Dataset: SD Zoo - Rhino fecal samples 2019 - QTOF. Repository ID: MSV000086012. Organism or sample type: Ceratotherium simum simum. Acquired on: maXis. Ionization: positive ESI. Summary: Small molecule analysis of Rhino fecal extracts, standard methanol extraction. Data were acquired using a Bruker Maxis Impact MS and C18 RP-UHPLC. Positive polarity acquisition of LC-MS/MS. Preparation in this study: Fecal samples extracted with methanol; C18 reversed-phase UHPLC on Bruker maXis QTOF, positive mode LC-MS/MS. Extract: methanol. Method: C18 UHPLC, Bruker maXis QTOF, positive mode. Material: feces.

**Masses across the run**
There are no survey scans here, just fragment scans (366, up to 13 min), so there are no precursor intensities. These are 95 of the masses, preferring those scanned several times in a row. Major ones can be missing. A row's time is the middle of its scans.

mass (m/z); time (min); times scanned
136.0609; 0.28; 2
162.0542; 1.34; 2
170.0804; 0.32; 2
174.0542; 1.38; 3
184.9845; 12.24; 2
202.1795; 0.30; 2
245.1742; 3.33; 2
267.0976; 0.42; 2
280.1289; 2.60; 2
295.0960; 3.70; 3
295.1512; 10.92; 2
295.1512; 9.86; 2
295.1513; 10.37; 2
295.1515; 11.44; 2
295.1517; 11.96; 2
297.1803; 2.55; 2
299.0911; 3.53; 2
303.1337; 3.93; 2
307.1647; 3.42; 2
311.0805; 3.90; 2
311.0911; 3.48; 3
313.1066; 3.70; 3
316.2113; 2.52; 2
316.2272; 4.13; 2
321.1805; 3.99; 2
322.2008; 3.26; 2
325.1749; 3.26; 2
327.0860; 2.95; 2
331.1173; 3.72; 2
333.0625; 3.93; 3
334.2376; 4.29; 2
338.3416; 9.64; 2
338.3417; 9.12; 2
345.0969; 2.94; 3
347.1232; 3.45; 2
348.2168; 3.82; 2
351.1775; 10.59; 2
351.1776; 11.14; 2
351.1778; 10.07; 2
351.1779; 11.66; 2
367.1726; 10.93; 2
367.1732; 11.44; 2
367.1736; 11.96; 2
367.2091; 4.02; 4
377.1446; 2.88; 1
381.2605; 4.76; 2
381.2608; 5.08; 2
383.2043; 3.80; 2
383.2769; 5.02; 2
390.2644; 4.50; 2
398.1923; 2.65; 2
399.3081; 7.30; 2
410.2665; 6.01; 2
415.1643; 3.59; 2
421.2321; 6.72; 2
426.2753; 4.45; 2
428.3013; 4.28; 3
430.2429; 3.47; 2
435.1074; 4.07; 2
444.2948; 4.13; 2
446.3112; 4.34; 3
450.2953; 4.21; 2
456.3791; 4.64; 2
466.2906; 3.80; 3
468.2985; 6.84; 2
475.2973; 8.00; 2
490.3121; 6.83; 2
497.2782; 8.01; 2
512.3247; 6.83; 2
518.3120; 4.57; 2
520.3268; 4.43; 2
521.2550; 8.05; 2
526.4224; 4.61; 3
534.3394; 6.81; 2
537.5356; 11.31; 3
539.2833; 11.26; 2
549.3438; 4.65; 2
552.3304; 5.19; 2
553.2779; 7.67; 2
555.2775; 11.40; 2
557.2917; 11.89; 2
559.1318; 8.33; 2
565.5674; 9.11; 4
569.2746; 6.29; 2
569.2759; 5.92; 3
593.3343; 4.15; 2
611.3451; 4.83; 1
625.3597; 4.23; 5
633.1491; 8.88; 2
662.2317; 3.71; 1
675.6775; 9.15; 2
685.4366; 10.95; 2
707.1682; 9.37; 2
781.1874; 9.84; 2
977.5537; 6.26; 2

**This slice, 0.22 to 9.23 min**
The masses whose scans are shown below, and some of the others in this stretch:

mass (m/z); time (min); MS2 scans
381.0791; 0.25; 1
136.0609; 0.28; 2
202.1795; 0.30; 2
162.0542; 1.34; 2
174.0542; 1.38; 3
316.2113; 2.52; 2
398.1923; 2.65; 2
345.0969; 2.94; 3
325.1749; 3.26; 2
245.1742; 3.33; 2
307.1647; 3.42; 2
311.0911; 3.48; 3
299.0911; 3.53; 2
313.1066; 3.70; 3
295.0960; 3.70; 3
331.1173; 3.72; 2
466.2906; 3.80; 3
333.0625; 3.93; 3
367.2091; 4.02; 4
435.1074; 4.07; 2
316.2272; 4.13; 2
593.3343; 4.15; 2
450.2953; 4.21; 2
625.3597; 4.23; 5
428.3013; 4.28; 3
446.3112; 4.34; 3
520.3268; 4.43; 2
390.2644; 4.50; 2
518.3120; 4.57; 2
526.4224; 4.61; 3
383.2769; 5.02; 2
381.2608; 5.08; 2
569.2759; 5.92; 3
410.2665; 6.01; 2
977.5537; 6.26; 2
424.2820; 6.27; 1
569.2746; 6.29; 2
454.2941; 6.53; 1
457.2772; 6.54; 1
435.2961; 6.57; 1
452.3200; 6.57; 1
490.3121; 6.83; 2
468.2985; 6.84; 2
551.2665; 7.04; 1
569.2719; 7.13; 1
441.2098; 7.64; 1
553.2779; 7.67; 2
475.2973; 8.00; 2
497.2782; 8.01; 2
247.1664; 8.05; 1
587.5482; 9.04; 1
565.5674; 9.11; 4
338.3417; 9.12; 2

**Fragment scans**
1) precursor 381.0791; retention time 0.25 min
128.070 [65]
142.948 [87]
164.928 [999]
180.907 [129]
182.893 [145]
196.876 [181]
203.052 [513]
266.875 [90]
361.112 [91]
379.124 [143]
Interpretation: Reads as inorganic or metal-containing ion.

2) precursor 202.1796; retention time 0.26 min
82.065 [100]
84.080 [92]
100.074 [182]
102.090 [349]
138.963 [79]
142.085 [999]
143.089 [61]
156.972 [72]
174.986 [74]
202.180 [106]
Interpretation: Tentative composition C11H24NO2+. Some main peaks are unassigned, so the spectrum may be mixed.

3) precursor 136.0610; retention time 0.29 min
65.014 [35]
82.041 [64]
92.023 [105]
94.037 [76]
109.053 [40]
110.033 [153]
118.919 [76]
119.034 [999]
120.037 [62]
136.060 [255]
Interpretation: Tentative composition C4H10NO4+.
Peak assignments: m/z 136.060 C4H10NO4+ (precursor) | m/z 119.034 C4H7O4+ (loss of NH3)

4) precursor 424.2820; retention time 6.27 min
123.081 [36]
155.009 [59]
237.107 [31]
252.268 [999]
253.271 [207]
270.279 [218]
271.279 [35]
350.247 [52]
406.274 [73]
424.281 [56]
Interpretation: Tentative composition C20H43NO6P+. A better scan would help confirm this.
Peak assignments: m/z 424.281 C20H43NO6P+ (precursor) | m/z 406.274 C20H41NO5P+ (loss of H2O) | m/z 350.247 C17H37NO4P+ (loss of C3H6O2) | m/z 270.279 C17H36NO+ | m/z 252.268 C17H34N+ | m/z 155.009 C3H8O5P+

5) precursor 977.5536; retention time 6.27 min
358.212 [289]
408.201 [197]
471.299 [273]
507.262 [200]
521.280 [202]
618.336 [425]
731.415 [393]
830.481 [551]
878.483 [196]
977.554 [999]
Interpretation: Tentatively Cyclolinopeptide E, CCC(C)C1NC(=O)C(Cc2ccccc2)NC(=O)C(C(C)CC)NC(=O)C2CCCN2C(=O)C(Cc2ccccc2)NC(=O)C(C(C)C)NC(=O)C(C(C)CC)NC(=O)C(CC[S+](C)[O-])NC1=O or a related isomer (C51H76N8O9S, [M+H]+). Likely class: Carboxylic acids and derivatives.
Peak assignments: m/z 977.554 C51H77N8O9S+ (precursor) | m/z 878.483 C46H68N7O8S+ (loss of C5H9NO)

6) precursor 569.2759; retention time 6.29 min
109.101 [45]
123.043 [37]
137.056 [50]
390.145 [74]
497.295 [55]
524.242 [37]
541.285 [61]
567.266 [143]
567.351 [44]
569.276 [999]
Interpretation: Tentative composition C33H37N4O5+. A better scan would help confirm this.
Peak assignments: m/z 569.276 C33H37N4O5+ (precursor) | m/z 137.056 C3H9N2O4+ | m/z 123.043 C7H7O2+ | m/z 109.101 C8H13+

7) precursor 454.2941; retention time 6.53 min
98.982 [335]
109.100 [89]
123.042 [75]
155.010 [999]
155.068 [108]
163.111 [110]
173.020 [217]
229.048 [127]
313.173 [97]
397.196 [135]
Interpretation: Tentatively the lipid LPA 18:1 (C21H41O7P, [M+NH4]+).
Peak assignments: m/z 313.173 C13H30O6P+ | m/z 173.020 C3H10O6P+ | m/z 163.111 C11H15O+ | m/z 155.068 C8H11O3+ | m/z 155.010 C3H8O5P+ | m/z 123.042 C7H7O2+ | m/z 109.100 C8H13+ | m/z 98.982 H4O4P+

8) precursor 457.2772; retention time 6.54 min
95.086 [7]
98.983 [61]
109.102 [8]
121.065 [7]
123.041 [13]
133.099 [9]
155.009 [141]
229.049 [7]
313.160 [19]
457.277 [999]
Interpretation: [M+Na]+ of C22H42O8; best candidate, uncertain: Bis[2-(2-butoxyethoxy)ethyl] hexandioate, CCCCOCCOCCOC(=O)CCCCC(=O)OCCOCCOCCCC. This ion alone may not settle the call.
Peak assignments: m/z 457.277 C22H42NaO8+ (precursor) | m/z 313.160 C14H26NaO6+ | m/z 123.041 C5H8NaO2+ | m/z 121.065 C8H9O+ | m/z 109.102 C8H13+ | m/z 95.086 C7H11+

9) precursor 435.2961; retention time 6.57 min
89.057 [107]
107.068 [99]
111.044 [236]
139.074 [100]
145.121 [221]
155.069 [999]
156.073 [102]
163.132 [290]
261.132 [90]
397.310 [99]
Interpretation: Comes out with scan 8, and together they fit one molecule, C22H42O8, as [M+Na]+ there and [M+H]+ here. So this ion is probably C22H43O8+.
Peak assignments: m/z 261.132 C12H21O6+ | m/z 163.132 C8H19O3+ | m/z 155.069 C8H11O3+ | m/z 145.121 C8H17O2+ | m/z 139.074 C8H11O2+ | m/z 111.044 C6H7O2+ | m/z 107.068 C4H11O3+ | m/z 89.057 C4H9O2+

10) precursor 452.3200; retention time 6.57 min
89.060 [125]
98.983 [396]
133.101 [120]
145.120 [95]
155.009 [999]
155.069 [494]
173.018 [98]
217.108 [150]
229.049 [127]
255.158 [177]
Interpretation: Elutes with scan 8, and the two masses fit one molecule, C22H42O8, as [M+Na]+ there and [M+NH4]+ here. That would make the ion C22H46NO8+.

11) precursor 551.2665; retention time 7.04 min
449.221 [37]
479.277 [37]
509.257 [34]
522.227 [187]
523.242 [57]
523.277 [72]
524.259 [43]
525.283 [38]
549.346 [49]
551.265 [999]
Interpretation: Tentative composition C33H35N4O4+. Likely class: Tetrapyrroles and derivatives. A better scan would help confirm this.
Ranked candidates for C33H34N4O4 [M+H]+: CCCC1=C(C)c2cc3nc(cc4[nH]c(cc5[nH]c6c(c1n2)C(=O)OC(=O)c6c5C)C(CC)C4C)C(C(C)=O)=C3C: 0.12 | CCC1=C(C)C2=NC1=CC1=NC3=C(C(=O)OC(=O)C3=C1C)C1=NC(=CC3=NC(=C2)C(CC)=C3C)C(C)C1CCCO (in silico): 0.03 | not listed: 0.85
Peak assignments: m/z 551.265 C33H35N4O4+ (precursor) | m/z 509.257 C31H33N4O3+ (loss of C2H2O) | m/z 479.277 C31H35N4O+ (loss of C2O3) | m/z 449.221 C30H29N2O2+

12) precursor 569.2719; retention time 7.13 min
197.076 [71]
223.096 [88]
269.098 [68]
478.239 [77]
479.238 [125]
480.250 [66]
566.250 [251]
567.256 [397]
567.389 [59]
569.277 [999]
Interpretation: Tentative composition C33H37N4O5+. A better scan would help confirm this.

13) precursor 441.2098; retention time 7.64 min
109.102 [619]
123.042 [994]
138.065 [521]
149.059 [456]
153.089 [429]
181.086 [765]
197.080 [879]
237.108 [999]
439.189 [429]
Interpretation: Ion C20H34NaO9+, likely [M+Na]+ of C20H34O9; structure open. A better scan would help confirm this.
Peak assignments: m/z 237.108 C11H18NaO4+ | m/z 197.080 C10H13O4+ | m/z 181.086 C10H13O3+ | m/z 149.059 C9H9O2+ | m/z 109.102 C8H13+

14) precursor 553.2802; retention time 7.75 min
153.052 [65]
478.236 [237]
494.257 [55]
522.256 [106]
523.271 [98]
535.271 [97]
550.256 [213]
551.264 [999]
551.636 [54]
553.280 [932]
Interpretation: Tentative composition C30H42NaO8+. A better scan would help confirm this.

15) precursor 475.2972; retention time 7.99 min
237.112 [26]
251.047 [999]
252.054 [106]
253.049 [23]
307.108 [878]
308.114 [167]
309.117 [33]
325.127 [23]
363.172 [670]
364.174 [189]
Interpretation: Ion C28H44O4P+, likely [M+H]+ of C28H43O4P; structure open. Likely class: Organic phosphoric acids and derivatives.
Peak assignments: m/z 363.172 C20H28O4P+ | m/z 307.108 C16H20O4P+

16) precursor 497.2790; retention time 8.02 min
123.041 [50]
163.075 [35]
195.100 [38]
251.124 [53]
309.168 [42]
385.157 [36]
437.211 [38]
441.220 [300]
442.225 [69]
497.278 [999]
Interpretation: Elutes with scan 15, and the two masses fit one molecule, C28H43O4P, as [M+H]+ there and [M+Na]+ here. Going by this scan only: Tentative composition C24H41N4O5S+. A better scan would help confirm this.

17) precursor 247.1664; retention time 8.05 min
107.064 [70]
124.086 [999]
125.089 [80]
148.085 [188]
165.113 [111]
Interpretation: Tentative composition C12H19N6+.
Peak assignments: m/z 165.113 C8H13N4+ (loss of C4H6N2) | m/z 148.085 C8H10N3+ (loss of C4H9N3) | m/z 124.086 C6H10N3+

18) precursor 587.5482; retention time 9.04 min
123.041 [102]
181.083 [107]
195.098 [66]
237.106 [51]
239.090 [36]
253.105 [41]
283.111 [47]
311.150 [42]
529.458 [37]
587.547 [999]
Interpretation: Tentative composition C36H72N2NaO2+. This ion alone may not settle the call.

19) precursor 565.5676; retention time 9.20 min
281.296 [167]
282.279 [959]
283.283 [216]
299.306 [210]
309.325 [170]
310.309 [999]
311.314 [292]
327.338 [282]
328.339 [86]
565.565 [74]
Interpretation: Likely N-[2-(hexadecanoylamino)ethyl]octadecanamide, CCCCCCCCCCCCCCCCCC(=O)NCCNC(=O)CCCCCCCCCCCCCCC or a close isomer (C36H72N2O2, [M+H]+).
Peak assignments: m/z 565.565 C36H73N2O2+ (precursor) | m/z 327.338 C20H43N2O+ | m/z 310.309 C20H40NO+ | m/z 309.325 C20H41N2+ | m/z 299.306 C18H39N2O+ | m/z 282.279 C18H36NO+ | m/z 281.296 C18H37N2+

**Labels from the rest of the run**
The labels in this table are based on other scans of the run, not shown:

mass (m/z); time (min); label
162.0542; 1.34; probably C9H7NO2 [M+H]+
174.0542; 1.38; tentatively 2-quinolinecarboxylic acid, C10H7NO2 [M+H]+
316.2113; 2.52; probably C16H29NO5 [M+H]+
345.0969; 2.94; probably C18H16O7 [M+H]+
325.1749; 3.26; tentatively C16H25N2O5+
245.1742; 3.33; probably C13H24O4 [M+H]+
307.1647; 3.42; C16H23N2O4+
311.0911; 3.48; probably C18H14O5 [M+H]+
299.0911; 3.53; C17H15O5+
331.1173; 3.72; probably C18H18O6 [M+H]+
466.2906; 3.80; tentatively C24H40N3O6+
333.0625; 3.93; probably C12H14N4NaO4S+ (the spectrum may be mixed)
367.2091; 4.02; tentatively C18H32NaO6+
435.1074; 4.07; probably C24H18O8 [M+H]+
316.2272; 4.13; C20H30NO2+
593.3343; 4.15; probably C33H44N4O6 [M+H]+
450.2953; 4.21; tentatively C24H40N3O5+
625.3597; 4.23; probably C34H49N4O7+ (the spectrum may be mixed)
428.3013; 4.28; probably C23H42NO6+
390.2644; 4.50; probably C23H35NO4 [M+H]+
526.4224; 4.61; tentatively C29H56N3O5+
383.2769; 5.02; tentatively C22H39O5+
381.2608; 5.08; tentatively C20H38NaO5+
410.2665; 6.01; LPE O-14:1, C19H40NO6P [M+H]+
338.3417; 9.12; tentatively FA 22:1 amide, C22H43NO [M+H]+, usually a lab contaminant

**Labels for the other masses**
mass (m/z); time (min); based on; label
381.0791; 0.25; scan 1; probably an inorganic or metal-containing ion
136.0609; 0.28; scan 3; tentatively C4H10NO4+
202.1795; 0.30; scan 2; tentatively C11H24NO2+ (the spectrum may be mixed)
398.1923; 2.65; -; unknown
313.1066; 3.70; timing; probably [M+H-H2O]+ of the molecule that gives 331.1173 (C18H18O6)
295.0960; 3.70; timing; probably [M+H-2H2O]+ of the molecule that gives 331.1173 (C18H18O6)
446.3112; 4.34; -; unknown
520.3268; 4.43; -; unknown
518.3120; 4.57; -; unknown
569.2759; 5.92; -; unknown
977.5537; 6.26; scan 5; tentatively Cyclolinopeptide E or an isomer, C51H76N8O9S [M+H]+
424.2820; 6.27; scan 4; tentatively C20H43NO6P+
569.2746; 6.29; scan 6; tentatively C33H37N4O5+
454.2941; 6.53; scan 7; tentatively LPA 18:1, C21H41O7P [M+NH4]+
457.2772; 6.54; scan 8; tentatively Bis[2-(2-butoxyethoxy)ethyl] hexandioate, C22H42O8 [M+Na]+, usually a lab contaminant
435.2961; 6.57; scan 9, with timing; probably [M+H]+ of the molecule that gives 457.2772 (tentatively Bis[2-(2-butoxyethoxy)ethyl] hexandioate), usually a lab contaminant
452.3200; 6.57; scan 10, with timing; probably [M+NH4]+ of the molecule that gives 457.2772 (tentatively Bis[2-(2-butoxyethoxy)ethyl] hexandioate), usually a lab contaminant
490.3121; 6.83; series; likely an ethoxylated polymer, in a series with steps of C2H4O
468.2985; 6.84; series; likely an ethoxylated polymer, in a series with steps of C2H4O
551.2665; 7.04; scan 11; tentatively C33H35N4O4+
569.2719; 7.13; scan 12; tentatively C33H37N4O5+
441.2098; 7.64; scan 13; probably C20H34O9 [M+Na]+
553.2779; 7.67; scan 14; tentatively C30H42NaO8+
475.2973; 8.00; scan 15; probably C28H43O4P [M+H]+
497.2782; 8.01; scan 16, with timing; tentatively C24H41N4O5S+, though it may just be [M+Na]+ of the molecule that gives 475.2973 (C28H43O4P)
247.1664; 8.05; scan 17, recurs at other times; tentatively C12H19N6+ (perhaps background, or a peak's tail)
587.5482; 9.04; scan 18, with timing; probably [M+Na]+ of the molecule that gives 565.5674 (likely N-[2-(hexadecanoylamino)ethyl]octadecanamide or an isomer), usually a lab contaminant
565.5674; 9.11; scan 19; likely N-[2-(hexadecanoylamino)ethyl]octadecanamide or an isomer, C36H72N2O2 [M+H]+, usually a lab contaminant

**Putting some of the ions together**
- At 3.72 min, 3 masses probably come from one molecule, C18H18O6: 331.1173 [M+H]+, 313.1066 [M+H-H2O]+ and 295.0960 [M+H-2H2O]+.
- At 6.54 min, 3 masses probably come from one molecule, tentatively Bis[2-(2-butoxyethoxy)ethyl] hexandioate (C22H42O8), usually a lab contaminant: 457.2772 [M+Na]+, 435.2961 [M+H]+ and 452.3200 [M+NH4]+.
- At 9.11 min, 2 masses probably come from one molecule, likely N-[2-(hexadecanoylamino)ethyl]octadecanamide or an isomer (C36H72N2O2), usually a lab contaminant: 565.5674 [M+H]+ and 587.5482 [M+Na]+.